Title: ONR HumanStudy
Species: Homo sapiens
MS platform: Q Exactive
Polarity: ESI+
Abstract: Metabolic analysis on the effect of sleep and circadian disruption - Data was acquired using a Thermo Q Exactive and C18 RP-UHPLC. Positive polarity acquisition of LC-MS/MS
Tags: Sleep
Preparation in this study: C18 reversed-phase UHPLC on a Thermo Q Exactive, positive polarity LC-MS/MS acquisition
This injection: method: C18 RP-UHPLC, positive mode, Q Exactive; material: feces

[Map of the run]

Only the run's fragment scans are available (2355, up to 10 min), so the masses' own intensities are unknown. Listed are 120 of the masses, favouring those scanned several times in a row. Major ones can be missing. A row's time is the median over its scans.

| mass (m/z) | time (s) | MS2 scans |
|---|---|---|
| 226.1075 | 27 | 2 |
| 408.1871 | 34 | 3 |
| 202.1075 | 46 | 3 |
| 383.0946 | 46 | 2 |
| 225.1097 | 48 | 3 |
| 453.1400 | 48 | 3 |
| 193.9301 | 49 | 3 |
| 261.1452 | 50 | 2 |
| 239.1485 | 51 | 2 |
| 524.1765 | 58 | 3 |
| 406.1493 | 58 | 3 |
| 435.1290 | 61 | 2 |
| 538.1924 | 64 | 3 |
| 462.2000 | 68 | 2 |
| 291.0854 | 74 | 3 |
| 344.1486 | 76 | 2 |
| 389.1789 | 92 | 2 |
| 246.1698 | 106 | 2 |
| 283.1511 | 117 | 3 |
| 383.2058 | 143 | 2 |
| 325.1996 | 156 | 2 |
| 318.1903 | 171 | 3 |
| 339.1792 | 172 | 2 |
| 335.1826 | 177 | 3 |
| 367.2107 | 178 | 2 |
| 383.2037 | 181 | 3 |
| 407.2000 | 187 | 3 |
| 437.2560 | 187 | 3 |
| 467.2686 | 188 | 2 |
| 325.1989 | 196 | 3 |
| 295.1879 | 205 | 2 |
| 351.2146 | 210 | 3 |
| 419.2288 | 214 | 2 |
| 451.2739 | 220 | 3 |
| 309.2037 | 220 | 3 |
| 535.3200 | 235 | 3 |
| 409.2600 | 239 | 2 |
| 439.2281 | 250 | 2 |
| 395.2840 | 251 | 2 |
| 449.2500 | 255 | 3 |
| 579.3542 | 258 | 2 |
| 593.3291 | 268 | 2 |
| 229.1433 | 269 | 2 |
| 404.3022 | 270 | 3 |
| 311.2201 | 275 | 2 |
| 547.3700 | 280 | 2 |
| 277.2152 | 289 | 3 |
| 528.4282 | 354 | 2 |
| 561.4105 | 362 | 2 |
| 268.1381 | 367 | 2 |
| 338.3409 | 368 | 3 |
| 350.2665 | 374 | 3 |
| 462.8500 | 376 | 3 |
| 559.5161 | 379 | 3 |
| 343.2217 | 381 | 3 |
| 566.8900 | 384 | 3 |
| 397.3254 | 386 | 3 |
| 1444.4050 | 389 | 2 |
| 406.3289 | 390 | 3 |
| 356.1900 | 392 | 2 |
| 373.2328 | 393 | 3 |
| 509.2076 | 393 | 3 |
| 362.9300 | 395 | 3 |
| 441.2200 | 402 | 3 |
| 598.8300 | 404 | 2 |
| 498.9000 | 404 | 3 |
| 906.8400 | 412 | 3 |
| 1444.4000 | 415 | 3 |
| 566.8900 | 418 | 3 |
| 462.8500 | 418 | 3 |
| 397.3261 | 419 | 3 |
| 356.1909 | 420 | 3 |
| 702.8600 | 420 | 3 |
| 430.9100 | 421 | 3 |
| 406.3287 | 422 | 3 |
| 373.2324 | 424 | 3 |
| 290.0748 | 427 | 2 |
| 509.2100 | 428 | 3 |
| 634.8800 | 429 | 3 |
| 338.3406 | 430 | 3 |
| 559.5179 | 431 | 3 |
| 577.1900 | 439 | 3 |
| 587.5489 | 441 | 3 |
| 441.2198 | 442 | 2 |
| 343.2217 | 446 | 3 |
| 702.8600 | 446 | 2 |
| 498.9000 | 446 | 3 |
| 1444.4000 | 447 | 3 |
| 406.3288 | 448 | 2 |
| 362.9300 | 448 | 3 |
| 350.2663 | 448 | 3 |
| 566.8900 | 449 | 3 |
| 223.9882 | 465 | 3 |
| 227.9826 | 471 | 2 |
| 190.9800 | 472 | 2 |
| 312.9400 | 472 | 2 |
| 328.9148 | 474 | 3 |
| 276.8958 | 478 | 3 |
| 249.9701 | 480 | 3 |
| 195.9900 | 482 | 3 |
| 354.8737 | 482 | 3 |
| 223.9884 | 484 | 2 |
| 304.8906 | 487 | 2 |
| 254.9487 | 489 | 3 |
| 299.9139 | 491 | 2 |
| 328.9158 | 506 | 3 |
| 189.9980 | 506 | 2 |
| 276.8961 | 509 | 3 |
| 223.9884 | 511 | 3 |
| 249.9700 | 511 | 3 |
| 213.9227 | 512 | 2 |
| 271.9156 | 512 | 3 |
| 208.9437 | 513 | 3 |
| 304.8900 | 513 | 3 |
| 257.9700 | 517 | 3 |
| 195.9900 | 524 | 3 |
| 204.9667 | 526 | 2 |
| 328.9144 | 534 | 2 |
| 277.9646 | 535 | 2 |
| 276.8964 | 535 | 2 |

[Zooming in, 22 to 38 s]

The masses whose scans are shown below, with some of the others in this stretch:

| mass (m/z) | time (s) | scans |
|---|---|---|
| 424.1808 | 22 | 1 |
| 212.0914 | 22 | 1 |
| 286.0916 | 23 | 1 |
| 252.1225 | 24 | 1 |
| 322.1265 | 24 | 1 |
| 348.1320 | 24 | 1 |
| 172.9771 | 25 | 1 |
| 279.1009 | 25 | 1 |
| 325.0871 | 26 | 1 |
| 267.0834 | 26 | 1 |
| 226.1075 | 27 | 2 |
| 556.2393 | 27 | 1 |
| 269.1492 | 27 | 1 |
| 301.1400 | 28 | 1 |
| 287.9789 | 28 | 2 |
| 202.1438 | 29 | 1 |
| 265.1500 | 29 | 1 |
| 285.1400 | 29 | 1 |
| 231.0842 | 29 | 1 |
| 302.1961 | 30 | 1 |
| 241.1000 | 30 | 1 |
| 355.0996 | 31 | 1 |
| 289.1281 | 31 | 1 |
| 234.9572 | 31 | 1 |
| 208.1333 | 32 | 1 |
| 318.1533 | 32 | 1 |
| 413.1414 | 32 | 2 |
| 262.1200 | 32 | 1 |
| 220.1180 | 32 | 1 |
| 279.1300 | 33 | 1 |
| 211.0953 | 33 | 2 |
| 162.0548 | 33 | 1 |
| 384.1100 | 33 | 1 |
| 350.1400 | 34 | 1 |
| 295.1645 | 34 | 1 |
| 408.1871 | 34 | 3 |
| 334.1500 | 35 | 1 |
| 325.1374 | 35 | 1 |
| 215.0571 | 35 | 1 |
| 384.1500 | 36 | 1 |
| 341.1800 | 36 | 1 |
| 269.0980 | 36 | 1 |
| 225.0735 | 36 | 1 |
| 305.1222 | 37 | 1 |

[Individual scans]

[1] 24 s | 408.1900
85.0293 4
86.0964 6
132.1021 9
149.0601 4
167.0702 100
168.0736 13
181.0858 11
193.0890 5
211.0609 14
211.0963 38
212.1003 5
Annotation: Tentatively COc1cc(CC(O)CO)cc(OC)c1OC1OC(CO)C(O)C(O)C1O or a related isomer (C17H26O10, [M+NH4]+). Estimated probability 0.51.
Assigned peaks:
  m/z 149.0601 C9H9O2+
  m/z 167.0702 C9H11O3+
  m/z 181.0858 C10H13O3+
  m/z 211.0609 C10H11O5+
  m/z 211.0963 C11H15O4+

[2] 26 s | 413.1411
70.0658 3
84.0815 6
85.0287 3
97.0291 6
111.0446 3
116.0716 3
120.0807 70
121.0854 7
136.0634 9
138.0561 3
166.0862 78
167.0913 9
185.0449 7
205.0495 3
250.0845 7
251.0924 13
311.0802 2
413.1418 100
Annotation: Elutes with scan 1, and together they fit one molecule, C17H26O10, as [M+NH4]+ there and [M+Na]+ here. Without that clue: Tentative formulas, best first: C14H25N2O12+ 0.15. Low-mass fragments fit 120.0807 C8H10N+, 97.0291 C5H5O2+, 84.0815 C5H10N+. Possible markers: 120.0807 (phenylalanine immonium).

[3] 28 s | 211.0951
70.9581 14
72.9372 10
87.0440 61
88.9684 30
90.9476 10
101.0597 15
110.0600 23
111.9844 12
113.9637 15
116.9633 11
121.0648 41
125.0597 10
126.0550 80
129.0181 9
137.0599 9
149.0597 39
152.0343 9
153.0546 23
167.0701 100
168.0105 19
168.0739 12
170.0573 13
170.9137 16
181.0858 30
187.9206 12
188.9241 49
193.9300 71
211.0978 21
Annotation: The ion is C11H15O4+. A better scan would help confirm this.

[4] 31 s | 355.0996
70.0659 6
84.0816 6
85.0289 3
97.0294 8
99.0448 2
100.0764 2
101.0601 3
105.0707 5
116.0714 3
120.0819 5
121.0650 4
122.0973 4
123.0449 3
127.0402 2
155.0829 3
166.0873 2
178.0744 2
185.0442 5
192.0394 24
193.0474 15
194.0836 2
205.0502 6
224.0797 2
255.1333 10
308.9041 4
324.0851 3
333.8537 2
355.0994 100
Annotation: Mass differences fit C6H10O5 to 193.0474. Low-mass fragments fit 123.0449 C7H7O2+, 122.0973 C8H12N+, 120.0819 C8H10N+, 116.0714 C5H10NO2+, 105.0707 C8H9+, 100.0764 C5H10NO+, 99.0448 C5H7O2+, 97.0294 C5H5O2+, 85.0289 C4H5O2+, 84.0816 C5H10N+, 70.0659 C4H8N+. Possible markers: 120.0819 (phenylalanine immonium), 84.0816 (lysine or pipecolate immonium), 70.0659 (proline immonium).

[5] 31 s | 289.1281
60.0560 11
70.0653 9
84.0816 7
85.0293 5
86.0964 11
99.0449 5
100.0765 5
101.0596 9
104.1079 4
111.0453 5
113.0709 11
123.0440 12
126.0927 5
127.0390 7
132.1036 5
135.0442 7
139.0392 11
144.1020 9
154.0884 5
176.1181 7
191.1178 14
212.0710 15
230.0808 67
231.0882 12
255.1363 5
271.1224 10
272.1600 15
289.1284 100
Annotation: The ion is C14H17N4O3+. A better scan would help confirm this. Estimated probability 0.92.
Assigned peaks:
  m/z 70.0653 C4H8N+
  m/z 84.0816 C5H10N+
  m/z 85.0293 C4H5O2+
  m/z 86.0964 C5H12N+
  m/z 99.0449 C5H7O2+
  m/z 100.0765 C5H10NO+
  m/z 101.0596 C5H9O2+
  m/z 111.0453 C6H7O2+
  m/z 113.0709 C5H9N2O+
  m/z 123.0440 C7H7O2+
  m/z 127.0390 C6H7O3+
  m/z 135.0442 C8H7O2+
  m/z 139.0392 C7H7O3+
  m/z 176.1181 C10H14N3+
  m/z 191.1178 C11H15N2O+ (loss of C3H2N2O2)
  m/z 212.0710 C13H10NO2+ (loss of CH7N3O)
  m/z 230.0808 C13H12NO3+ (loss of CH5N3)
  m/z 231.0882 C11H11N4O2+ (loss of C3H6O)
  m/z 289.1284 C14H17N4O3+ precursor

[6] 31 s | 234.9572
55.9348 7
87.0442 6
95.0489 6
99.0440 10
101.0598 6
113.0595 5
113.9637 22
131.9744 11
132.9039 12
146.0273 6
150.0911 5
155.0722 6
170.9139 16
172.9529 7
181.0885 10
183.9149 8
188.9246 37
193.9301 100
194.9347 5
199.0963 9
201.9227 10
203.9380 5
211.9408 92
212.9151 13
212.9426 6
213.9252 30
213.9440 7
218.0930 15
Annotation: Likely inorganic or metal-containing ion. Estimated probability 0.80.

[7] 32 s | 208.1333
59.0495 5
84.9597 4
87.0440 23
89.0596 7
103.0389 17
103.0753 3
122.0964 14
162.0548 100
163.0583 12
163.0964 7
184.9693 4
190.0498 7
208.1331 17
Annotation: Tentative composition C12H18NO2+. A better scan would help confirm this. Much of the strong signal is not assigned to this ion.

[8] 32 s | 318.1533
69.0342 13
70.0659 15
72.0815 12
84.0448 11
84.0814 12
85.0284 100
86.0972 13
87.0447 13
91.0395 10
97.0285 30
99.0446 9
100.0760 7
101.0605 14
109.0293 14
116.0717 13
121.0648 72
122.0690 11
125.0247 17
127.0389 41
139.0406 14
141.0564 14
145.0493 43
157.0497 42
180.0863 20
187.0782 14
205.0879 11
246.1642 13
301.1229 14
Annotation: The ion is C14H24NO7+. Estimated probability 1.00.
Assigned peaks:
  m/z 69.0342 C4H5O+
  m/z 85.0284 C4H5O2+
  m/z 87.0447 C4H7O2+
  m/z 91.0395 C3H7O3+
  m/z 97.0285 C5H5O2+
  m/z 99.0446 C5H7O2+
  m/z 101.0605 C5H9O2+
  m/z 109.0293 C6H5O2+
  m/z 121.0648 C8H9O+
  m/z 127.0389 C6H7O3+
  m/z 145.0493 C6H9O4+
  m/z 157.0497 C7H9O4+
  m/z 180.0863 C6H14NO5+

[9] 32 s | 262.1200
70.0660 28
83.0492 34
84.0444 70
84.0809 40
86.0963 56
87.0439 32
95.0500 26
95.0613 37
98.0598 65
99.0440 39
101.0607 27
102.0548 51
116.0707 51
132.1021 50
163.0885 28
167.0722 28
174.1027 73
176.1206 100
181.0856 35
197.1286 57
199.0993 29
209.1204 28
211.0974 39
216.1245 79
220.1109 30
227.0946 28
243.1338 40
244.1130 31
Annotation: C13H16N3O3+; most likely C13H15N3O3 as [M+H]+. No structure assigned. A better scan would help confirm this. Estimated probability 0.78.
Assigned peaks:
  m/z 70.0660 C4H8N+
  m/z 83.0492 C5H7O+
  m/z 84.0444 C4H6NO+
  m/z 84.0809 C5H10N+
  m/z 86.0963 C5H12N+
  m/z 87.0439 C4H7O2+
  m/z 95.0500 C6H7O+
  m/z 95.0613 C5H7N2+
  m/z 98.0598 C5H8NO+
  m/z 99.0440 C5H7O2+
  m/z 101.0607 C5H9O2+
  m/z 102.0548 C4H8NO2+
  m/z 116.0707 C5H10NO2+
  m/z 174.1027 C10H12N3+ (loss of C3H4O3)
  m/z 181.0856 C10H13O3+ (loss of C3H3N3)

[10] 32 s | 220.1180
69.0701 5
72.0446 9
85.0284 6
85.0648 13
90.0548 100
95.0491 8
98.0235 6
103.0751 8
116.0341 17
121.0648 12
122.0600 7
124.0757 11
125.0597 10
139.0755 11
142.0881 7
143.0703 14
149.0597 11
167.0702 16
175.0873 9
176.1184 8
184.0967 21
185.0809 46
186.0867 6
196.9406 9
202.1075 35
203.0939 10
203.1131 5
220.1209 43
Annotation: The ion is C9H18NO5+. Estimated probability 1.00.
Assigned peaks:
  m/z 69.0701 C5H9+
  m/z 72.0446 C3H6NO+
  m/z 85.0284 C4H5O2+
  m/z 85.0648 C5H9O+
  m/z 90.0548 C3H8NO2+
  m/z 95.0491 C6H7O+
  m/z 98.0235 C4H4NO2+
  m/z 103.0751 C5H11O2+
  m/z 116.0341 C4H6NO3+
  m/z 121.0648 C8H9O+
  m/z 122.0600 C7H8NO+
  m/z 124.0757 C7H10NO+
  m/z 125.0597 C7H9O2+
  m/z 139.0755 C8H11O2+
  m/z 143.0703 C7H11O3+ (loss of C2H7NO2)
  m/z 149.0597 C9H9O2+
  m/z 167.0702 C9H11O3+ (loss of 2 H2O + NH3)
  m/z 184.0967 C9H14NO3+ (loss of 2 H2O)
  m/z 185.0809 C9H13O4+ (loss of H2O + NH3)
  m/z 202.1075 C9H16NO4+ (loss of H2O)

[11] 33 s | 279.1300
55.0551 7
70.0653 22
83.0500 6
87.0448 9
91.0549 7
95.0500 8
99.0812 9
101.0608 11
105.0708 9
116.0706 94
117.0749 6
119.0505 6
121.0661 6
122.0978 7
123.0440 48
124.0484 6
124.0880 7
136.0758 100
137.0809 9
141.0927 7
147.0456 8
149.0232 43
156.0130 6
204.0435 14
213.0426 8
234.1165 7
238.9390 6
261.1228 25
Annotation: Low-mass fragments fit 116.0706 C5H10NO2+, 99.0812 C6H11O+, 91.0549 C7H7+, 87.0448 C4H7O2+, 83.0500 C5H7O+, 70.0653 C4H8N+, 55.0551 C4H7+. Possible markers: 70.0653 (proline immonium).

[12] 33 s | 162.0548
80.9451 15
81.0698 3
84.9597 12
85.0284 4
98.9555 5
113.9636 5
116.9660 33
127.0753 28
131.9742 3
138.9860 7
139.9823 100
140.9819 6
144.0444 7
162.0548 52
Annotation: Reads as magnesium adduct ion (MgC3H12N3OS+). Estimated probability 0.56.

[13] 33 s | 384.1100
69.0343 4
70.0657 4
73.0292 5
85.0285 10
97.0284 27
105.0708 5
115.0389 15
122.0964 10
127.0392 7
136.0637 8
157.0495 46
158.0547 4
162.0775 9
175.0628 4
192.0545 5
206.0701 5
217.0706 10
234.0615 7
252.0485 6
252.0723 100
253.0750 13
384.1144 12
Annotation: Low-mass fragments fit 122.0964 C8H12N+, 115.0389 C5H7O3+, 85.0285 C4H5O2+, 73.0292 C3H5O2+.

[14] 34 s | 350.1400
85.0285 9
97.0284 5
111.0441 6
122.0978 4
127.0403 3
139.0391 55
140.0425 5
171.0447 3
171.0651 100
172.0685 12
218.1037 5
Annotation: Tentative formulas, best first: C18H21FNO5+ 0.15. Low-mass fragments fit 85.0285 C4H5O2+.

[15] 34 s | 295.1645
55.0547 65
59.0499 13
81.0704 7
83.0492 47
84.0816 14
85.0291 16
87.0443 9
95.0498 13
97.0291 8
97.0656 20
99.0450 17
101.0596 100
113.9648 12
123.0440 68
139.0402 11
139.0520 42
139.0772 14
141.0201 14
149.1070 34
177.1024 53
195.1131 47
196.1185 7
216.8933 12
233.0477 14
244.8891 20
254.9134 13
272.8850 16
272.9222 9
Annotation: Tentative formulas, best first: C15H23N2O4+ 0.26. Mass differences fit C6H10O4 to 149.1070. Low-mass fragments fit 149.1070 C9H13N2+, 99.0450 C5H7O2+, 97.0656 C6H9O+, 97.0291 C5H5O2+, 87.0443 C4H7O2+, 85.0291 C4H5O2+, 84.0816 C5H10N+, 81.0704 C6H9+, 59.0499 C3H7O+, 55.0547 C4H7+.

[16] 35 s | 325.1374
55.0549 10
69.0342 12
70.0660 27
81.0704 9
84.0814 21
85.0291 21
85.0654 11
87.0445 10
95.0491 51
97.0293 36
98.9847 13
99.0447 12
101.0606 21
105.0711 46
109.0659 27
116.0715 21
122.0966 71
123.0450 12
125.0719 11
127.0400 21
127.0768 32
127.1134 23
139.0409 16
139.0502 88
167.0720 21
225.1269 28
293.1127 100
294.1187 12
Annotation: Mass differences fit CH4O to 293.1127. Low-mass fragments fit 125.0719 C6H9N2O+, 123.0450 C7H7O2+, 122.0966 C8H12N+, 116.0715 C5H10NO2+, 109.0659 C7H9O+, 105.0711 C8H9+, 101.0606 C5H9O2+, 99.0447 C5H7O2+, 97.0293 C5H5O2+, 87.0445 C4H7O2+, 85.0291 C4H5O2+, 84.0814 C5H10N+, 81.0704 C6H9+, 70.0660 C4H8N+, 69.0342 C4H5O+, 55.0549 C4H7+. Possible markers: 84.0814 (lysine or pipecolate immonium), 70.0660 (proline immonium).

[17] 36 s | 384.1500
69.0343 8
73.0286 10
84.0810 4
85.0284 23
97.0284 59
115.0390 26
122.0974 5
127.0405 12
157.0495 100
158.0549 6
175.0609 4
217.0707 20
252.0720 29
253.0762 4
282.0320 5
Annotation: The ion is C14H26NO11+. Estimated probability 0.99. Likely class: Organooxygen compounds.
Assigned peaks:
  m/z 69.0343 C4H5O+
  m/z 73.0286 C3H5O2+
  m/z 85.0284 C4H5O2+
  m/z 97.0284 C5H5O2+
  m/z 115.0390 C5H7O3+
  m/z 157.0495 C7H9O4+
  m/z 217.0707 C9H13O6+
  m/z 252.0720 C8H14NO8+

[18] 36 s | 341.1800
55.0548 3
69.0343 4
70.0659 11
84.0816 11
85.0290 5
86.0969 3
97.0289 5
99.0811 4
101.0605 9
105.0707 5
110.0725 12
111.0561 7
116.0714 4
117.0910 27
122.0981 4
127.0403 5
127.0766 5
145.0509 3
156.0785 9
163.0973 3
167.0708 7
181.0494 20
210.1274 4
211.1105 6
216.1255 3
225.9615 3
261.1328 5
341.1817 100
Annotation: Low-mass fragments fit 127.0766 C7H11O2+, 116.0714 C5H10NO2+, 111.0561 C5H7N2O+, 105.0707 C8H9+, 101.0605 C5H9O2+, 99.0811 C6H11O+, 86.0969 C5H12N+, 85.0290 C4H5O2+, 84.0816 C5H10N+, 70.0659 C4H8N+, 69.0343 C4H5O+, 55.0548 C4H7+. Possible markers: 84.0816 (lysine or pipecolate immonium), 70.0659 (proline immonium).

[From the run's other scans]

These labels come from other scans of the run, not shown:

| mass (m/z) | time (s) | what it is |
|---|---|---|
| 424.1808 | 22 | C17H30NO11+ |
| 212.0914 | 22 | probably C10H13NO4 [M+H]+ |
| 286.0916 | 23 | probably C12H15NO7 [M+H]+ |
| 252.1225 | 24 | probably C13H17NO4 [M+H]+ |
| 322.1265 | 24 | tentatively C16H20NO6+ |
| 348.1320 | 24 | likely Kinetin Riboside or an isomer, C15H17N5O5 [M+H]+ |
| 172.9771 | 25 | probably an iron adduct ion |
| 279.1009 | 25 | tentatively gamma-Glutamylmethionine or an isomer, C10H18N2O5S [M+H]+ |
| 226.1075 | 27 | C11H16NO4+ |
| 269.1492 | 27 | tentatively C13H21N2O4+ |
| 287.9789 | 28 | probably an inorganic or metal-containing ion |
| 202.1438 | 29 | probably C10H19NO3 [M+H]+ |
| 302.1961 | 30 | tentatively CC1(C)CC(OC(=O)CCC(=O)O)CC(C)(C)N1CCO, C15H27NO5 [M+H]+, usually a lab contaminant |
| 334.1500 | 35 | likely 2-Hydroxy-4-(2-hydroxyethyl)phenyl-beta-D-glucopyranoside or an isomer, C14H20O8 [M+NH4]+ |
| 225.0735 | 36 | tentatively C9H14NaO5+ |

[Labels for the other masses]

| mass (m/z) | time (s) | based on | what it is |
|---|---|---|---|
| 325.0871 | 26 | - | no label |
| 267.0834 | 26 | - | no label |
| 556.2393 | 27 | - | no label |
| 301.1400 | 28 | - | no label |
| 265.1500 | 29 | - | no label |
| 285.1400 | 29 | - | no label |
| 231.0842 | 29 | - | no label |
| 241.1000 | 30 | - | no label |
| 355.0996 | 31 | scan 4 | no label |
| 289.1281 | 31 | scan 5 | probably C14H17N4O3+ |
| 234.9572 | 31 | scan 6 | probably an inorganic or metal-containing ion |
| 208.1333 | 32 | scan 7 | tentatively C12H18NO2+ (the spectrum may be mixed) |
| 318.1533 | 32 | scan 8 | C14H24NO7+ |
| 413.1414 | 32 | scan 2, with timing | probably [M+Na]+ of the molecule that gives 408.1871 (tentatively COc1cc(CC(O)CO)cc(OC)c1OC1OC(CO)C(O)C(O)C1O or an isomer) |
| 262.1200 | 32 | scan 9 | probably C13H15N3O3 [M+H]+ |
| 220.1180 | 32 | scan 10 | C9H18NO5+ |
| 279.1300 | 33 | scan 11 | no label |
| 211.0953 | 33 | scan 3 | probably C11H15O4+ |
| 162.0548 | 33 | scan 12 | probably a magnesium adduct ion |
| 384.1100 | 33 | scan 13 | no label |
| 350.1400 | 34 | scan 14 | no label |
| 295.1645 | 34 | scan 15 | no label |
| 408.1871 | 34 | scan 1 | tentatively COc1cc(CC(O)CO)cc(OC)c1OC1OC(CO)C(O)C(O)C1O or an isomer, C17H26O10 [M+NH4]+ |
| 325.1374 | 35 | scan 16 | no label |
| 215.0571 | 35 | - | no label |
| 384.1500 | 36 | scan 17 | C14H26NO11+ |
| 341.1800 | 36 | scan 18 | no label |
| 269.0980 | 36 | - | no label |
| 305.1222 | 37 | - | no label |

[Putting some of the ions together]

- At 34 s, 2 masses probably come from one molecule, tentatively COc1cc(CC(O)CO)cc(OC)c1OC1OC(CO)C(O)C(O)C1O or an isomer (C17H26O10): 408.1871 [M+NH4]+ and 413.1414 [M+Na]+.